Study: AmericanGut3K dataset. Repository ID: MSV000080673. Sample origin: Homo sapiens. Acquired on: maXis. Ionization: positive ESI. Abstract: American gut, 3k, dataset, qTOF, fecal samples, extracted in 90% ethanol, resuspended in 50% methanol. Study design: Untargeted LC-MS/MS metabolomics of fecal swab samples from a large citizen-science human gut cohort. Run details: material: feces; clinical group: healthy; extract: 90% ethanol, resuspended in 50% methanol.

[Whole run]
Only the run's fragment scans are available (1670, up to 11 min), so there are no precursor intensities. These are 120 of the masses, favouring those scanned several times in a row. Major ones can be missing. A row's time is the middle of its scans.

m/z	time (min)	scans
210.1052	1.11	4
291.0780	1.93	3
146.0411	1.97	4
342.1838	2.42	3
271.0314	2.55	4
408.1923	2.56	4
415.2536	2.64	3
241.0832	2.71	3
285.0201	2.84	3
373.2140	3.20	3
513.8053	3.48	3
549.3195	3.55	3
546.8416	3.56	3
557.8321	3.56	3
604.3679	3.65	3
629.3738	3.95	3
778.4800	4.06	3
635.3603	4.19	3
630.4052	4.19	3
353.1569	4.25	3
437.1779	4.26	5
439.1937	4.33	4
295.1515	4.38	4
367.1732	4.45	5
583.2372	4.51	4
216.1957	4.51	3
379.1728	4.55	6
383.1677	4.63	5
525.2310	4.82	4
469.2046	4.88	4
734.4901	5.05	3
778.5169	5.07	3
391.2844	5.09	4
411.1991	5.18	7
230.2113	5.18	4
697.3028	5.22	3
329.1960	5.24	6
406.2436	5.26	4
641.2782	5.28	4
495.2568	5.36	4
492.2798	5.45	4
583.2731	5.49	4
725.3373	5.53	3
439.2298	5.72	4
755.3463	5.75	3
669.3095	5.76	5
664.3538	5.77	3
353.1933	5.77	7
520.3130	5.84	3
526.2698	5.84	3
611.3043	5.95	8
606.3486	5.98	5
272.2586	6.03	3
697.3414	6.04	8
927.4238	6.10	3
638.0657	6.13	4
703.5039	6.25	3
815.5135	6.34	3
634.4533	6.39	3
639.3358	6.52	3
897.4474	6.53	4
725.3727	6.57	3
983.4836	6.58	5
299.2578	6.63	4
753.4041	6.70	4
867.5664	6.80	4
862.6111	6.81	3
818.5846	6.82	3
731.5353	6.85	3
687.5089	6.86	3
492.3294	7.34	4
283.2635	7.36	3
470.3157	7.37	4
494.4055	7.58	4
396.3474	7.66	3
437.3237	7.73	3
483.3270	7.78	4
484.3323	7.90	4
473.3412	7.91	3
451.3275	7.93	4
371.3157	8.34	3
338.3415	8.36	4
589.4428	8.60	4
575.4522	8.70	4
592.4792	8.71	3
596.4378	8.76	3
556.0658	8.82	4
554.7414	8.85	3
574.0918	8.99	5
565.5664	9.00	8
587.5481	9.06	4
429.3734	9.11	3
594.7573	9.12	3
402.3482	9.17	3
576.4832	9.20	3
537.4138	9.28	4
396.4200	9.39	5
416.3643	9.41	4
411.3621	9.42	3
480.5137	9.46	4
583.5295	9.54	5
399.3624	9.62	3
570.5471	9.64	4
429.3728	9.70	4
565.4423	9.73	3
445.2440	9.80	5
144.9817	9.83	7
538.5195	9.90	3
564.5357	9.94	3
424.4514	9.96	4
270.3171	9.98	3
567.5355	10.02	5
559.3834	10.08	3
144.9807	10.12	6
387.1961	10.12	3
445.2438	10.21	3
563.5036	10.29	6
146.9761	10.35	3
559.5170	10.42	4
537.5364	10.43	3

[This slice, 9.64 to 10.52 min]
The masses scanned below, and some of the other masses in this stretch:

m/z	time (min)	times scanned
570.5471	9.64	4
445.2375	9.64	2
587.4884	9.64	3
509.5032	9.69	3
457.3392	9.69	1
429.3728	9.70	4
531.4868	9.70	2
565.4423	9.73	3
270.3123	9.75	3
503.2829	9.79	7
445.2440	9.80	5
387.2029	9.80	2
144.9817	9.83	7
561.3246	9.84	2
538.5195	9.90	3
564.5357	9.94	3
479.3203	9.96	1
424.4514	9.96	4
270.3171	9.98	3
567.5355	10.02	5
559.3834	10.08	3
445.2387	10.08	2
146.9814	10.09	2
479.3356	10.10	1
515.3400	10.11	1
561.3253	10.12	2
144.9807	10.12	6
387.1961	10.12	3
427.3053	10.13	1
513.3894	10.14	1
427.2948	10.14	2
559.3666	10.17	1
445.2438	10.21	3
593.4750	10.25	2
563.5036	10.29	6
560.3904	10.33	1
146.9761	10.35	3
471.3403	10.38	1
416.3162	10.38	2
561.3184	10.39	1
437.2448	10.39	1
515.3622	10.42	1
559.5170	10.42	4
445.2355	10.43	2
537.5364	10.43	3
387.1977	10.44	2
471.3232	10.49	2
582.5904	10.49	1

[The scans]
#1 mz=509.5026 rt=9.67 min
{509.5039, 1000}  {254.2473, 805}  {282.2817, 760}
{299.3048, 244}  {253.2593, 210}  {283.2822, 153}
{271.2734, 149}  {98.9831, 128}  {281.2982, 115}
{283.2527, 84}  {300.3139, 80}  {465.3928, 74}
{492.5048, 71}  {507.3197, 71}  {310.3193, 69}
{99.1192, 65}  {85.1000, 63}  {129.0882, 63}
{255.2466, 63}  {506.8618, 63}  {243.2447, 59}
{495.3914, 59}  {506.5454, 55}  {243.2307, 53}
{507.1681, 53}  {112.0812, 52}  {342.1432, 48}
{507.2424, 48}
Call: [M+H]+ of C32H64N2O2; a weak lead is N-[2-(tetradecanoylamino)ethyl]hexadecanamide, CCCCCCCCCCCCCCCC(=O)NCCNC(=O)CCCCCCCCCCCCC or something close to it.

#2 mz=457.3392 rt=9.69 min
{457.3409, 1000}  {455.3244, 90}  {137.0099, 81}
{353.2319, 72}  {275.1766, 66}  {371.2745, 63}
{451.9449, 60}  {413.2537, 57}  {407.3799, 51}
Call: Best ion formula, uncertain: C28H45N2O3+. This scan alone may not settle the call.

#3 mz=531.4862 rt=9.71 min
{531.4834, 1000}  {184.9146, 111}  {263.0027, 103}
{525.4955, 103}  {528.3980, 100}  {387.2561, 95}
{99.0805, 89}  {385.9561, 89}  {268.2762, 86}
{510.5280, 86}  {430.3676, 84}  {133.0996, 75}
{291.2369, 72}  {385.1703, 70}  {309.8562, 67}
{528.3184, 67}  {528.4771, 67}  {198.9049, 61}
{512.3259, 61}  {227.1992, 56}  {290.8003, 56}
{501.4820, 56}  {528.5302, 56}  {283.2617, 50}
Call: Elutes with scan 1, and the two masses fit one molecule, C32H64N2O2, as [M+H]+ there and [M+Na]+ here. That would make the ion C32H64N2NaO2+.

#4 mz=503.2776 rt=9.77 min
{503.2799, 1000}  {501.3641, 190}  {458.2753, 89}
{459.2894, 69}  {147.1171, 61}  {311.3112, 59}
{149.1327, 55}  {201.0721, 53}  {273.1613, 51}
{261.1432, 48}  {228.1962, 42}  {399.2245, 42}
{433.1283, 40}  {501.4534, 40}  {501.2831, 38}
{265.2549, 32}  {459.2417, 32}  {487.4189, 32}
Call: By mass alone: 149.1327 C11H17+, 147.1171 C11H15+.

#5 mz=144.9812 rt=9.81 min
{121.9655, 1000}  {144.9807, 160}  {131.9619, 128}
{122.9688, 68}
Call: Likely inorganic or metal-containing ion.

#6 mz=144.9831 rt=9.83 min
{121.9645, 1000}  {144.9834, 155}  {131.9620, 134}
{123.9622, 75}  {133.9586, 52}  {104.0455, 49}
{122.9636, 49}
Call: Likely inorganic or metal-containing ion.

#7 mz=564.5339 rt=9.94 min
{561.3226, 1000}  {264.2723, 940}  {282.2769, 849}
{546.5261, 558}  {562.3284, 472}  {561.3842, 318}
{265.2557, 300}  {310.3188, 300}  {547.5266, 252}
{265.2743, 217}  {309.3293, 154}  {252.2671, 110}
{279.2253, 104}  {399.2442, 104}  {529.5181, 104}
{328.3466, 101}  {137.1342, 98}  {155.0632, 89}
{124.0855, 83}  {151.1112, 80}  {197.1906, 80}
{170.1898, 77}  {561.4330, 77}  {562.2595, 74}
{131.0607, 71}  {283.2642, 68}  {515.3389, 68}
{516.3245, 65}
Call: Ion formula C36H70NO3+; adduct and structure open. Much of the strong signal is not assigned to this ion.

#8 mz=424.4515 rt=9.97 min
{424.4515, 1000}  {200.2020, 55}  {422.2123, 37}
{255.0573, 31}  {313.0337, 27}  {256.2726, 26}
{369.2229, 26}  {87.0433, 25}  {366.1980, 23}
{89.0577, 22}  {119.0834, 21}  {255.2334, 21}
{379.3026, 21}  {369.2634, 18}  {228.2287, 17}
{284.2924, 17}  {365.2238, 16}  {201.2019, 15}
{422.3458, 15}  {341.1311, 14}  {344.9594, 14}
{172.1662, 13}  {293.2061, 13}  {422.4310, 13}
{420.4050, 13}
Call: Best ion formula, uncertain: C28H58NO+.

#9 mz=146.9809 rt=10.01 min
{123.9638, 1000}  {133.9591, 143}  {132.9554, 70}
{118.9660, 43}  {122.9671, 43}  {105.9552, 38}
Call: Likely inorganic or metal-containing ion.

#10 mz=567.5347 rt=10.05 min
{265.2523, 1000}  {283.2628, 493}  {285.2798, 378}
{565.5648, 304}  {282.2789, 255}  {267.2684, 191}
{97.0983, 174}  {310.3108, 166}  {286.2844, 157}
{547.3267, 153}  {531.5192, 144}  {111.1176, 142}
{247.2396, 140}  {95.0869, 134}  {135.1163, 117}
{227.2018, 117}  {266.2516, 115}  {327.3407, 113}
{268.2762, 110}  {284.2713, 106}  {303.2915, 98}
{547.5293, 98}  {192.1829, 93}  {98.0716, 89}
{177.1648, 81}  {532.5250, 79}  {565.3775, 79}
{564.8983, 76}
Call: Best ion formula, uncertain: C36H71O4+. Likely class: Fatty Acyls.
Assigned peaks: 285.2798 C18H37O2+; 283.2628 C18H35O2+; 267.2684 C18H35O+; 265.2523 C18H33O+; 135.1163 C10H15+; 111.1176 C8H15+

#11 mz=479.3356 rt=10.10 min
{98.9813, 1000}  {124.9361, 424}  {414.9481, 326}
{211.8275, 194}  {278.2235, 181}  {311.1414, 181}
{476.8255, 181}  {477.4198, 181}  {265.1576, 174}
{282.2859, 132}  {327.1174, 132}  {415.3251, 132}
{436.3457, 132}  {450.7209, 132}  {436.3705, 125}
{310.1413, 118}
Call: Best ion formula, uncertain: C26H48NaO6+. This scan alone may not settle the call.

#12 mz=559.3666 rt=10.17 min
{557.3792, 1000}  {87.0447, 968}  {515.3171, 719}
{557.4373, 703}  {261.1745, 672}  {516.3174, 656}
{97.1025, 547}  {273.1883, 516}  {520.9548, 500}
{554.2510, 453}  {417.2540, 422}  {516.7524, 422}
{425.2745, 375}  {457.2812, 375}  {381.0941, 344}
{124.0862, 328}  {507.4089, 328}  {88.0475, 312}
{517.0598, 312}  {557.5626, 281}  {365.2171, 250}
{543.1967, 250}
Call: By mass alone: 124.0862 C6H10N3+, 87.0447 C4H7O2+.

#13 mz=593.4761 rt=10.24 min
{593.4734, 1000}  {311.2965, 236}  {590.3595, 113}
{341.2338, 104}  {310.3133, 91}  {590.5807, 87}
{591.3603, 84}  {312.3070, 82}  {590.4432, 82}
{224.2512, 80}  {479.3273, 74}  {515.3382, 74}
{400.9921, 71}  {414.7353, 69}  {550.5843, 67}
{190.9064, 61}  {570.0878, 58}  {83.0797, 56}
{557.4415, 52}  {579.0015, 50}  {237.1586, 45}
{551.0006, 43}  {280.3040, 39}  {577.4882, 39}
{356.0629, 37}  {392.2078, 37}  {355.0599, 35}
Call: Best ion formula, uncertain: C36H65O6+. This scan alone may not settle the call.

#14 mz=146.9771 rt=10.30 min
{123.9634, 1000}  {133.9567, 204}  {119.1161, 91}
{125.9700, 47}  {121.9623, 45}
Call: Likely inorganic or metal-containing ion.

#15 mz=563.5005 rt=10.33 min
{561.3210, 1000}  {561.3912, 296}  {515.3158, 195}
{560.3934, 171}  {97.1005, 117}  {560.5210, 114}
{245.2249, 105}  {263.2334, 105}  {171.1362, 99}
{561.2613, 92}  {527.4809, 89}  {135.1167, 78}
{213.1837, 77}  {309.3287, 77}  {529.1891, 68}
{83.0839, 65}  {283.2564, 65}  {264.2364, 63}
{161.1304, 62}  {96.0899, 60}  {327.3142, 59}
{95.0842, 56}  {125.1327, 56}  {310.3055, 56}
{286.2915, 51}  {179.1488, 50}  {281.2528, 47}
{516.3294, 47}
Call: Ion formula C36H67O4+; adduct and structure open. This scan alone may not settle the call. Much of the strong signal is not assigned to this ion.

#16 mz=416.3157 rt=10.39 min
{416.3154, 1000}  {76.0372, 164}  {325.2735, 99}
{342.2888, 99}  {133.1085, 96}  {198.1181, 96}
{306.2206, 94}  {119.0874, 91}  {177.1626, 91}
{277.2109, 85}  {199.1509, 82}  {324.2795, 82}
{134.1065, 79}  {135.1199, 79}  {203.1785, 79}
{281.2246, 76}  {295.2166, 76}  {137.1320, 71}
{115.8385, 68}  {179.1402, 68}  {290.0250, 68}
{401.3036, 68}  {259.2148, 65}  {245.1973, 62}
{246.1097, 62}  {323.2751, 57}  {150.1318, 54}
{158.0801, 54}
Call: Best ion formula, uncertain: C26H42NO3+.

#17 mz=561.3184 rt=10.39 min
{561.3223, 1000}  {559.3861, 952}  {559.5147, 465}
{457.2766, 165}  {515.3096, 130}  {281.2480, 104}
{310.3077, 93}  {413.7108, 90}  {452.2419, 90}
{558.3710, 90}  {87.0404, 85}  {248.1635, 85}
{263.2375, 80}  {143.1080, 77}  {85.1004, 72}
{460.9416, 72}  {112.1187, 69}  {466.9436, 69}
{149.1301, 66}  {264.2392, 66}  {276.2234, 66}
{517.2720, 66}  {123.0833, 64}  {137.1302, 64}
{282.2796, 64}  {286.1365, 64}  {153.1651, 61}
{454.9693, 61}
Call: Mass differences fit CH2O2 to 515.3096. By mass alone: 85.1004 C6H13+.

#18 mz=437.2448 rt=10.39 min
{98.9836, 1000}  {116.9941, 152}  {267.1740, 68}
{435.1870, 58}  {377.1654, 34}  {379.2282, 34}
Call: Best ion formula, uncertain: C26H38KO3+. Another ion of the same compound would help confirm this.
Assigned peaks: 267.1740 C19H23O+; 116.9941 C2H6KO3+; 98.9836 C2H4KO2+

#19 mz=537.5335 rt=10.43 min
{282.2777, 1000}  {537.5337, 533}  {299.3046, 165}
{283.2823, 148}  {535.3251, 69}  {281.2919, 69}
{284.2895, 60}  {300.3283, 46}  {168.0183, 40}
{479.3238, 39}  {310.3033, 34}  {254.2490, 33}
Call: [M+H]+ of C34H68N2O2; a weak lead is N-[2-(hexadecanoylamino)ethyl]hexadecanamide, CCCCCCCCCCCCCCCC(=O)NCCNC(=O)CCCCCCCCCCCCCCC or something close to it. Likely class: Fatty Acyls. This scan alone may not settle the call.
Assigned peaks: 537.5337 C34H69N2O2+ precursor; 299.3046 C18H39N2O+; 282.2777 C18H36NO+

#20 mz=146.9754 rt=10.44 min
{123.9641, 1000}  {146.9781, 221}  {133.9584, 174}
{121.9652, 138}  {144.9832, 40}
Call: Likely inorganic or metal-containing ion.

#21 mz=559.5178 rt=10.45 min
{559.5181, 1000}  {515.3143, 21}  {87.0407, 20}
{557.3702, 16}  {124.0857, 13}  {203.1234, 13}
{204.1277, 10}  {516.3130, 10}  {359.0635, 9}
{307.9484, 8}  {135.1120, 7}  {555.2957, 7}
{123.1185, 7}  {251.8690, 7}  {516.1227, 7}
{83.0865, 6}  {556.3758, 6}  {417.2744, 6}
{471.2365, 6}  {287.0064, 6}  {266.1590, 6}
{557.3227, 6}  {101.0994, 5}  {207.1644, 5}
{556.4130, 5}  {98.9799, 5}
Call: Appears at about the same time as scan 19, and the two masses fit one molecule, C34H68N2O2, as [M+H]+ there and [M+Na]+ here. So this ion is probably C34H68N2NaO2+.

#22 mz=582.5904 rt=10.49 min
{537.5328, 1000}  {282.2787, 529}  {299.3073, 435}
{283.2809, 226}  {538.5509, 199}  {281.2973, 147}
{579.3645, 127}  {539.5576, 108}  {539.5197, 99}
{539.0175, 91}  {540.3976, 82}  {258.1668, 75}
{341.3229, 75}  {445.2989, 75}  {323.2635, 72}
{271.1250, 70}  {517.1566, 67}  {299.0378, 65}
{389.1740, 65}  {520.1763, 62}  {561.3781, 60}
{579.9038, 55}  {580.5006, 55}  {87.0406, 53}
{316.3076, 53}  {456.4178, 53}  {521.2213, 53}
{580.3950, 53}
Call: Best ion formula, uncertain: C36H76N3O2+. This scan alone may not settle the call.
Assigned peaks: 537.5328 C34H69N2O2+ loss of C2H7N; 282.2787 C18H36NO+
Chance of each structure for C36H72N2O2 [M+NH4]+: N-[2-(hexadecanoylamino)ethyl]octadecanamide, CCCCCCCCCCCCCCCCCC(=O)NCCNC(=O)CCCCCCCCCCCCCCC 0.30; not listed 0.70

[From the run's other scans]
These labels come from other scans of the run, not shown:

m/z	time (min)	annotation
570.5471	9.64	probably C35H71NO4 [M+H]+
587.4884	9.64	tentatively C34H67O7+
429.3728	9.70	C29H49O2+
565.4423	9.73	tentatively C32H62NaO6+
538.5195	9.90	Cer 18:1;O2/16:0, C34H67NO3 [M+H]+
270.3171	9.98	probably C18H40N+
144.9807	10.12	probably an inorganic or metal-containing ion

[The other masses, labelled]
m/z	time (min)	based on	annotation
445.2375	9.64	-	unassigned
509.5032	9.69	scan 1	tentatively N-[2-(tetradecanoylamino)ethyl]hexadecanamide or an isomer, C32H64N2O2 [M+H]+, usually a lab contaminant
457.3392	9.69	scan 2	tentatively C28H45N2O3+
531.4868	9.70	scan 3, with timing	probably [M+Na]+ of the molecule that gives 509.5032 (C32H64N2O2), usually a lab contaminant
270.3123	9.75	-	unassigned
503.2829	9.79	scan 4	unassigned
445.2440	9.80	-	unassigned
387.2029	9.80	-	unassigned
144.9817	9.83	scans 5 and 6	probably an inorganic or metal-containing ion
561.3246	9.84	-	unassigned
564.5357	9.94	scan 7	probably C36H70NO3+ (the spectrum may be mixed)
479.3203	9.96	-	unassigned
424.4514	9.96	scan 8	tentatively C28H58NO+
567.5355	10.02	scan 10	tentatively C36H71O4+
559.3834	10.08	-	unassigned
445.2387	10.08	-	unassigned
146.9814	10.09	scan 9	probably an inorganic or metal-containing ion
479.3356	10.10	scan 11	tentatively C26H48NaO6+
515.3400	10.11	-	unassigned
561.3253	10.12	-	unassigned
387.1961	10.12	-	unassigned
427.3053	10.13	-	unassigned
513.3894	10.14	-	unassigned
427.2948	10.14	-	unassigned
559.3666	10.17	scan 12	unassigned
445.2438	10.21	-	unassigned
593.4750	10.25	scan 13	tentatively C36H65O6+
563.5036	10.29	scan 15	probably C36H67O4+ (the spectrum may be mixed)
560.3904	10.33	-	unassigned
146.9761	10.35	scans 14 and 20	probably an inorganic or metal-containing ion
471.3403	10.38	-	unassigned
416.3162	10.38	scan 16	tentatively C26H42NO3+
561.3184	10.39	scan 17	unassigned
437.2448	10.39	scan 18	tentatively C26H38KO3+
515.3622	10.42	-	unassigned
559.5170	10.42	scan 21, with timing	probably [M+Na]+ of the molecule that gives 537.5364 (tentatively N-[2-(hexadecanoylamino)ethyl]hexadecanamide or an isomer), usually a lab contaminant
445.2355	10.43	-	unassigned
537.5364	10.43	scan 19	tentatively N-[2-(hexadecanoylamino)ethyl]hexadecanamide or an isomer, C34H68N2O2 [M+H]+, usually a lab contaminant
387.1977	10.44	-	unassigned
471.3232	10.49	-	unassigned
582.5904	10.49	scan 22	tentatively C36H76N3O2+

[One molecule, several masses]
- At 9.69 min, 2 masses probably come from one molecule, tentatively N-[2-(tetradecanoylamino)ethyl]hexadecanamide or an isomer (C32H64N2O2), usually a lab contaminant: 509.5032 [M+H]+ and 531.4868 [M+Na]+.
- At 10.43 min, 2 masses probably come from one molecule, tentatively N-[2-(hexadecanoylamino)ethyl]hexadecanamide or an isomer (C34H68N2O2), usually a lab contaminant: 537.5364 [M+H]+ and 559.5170 [M+Na]+.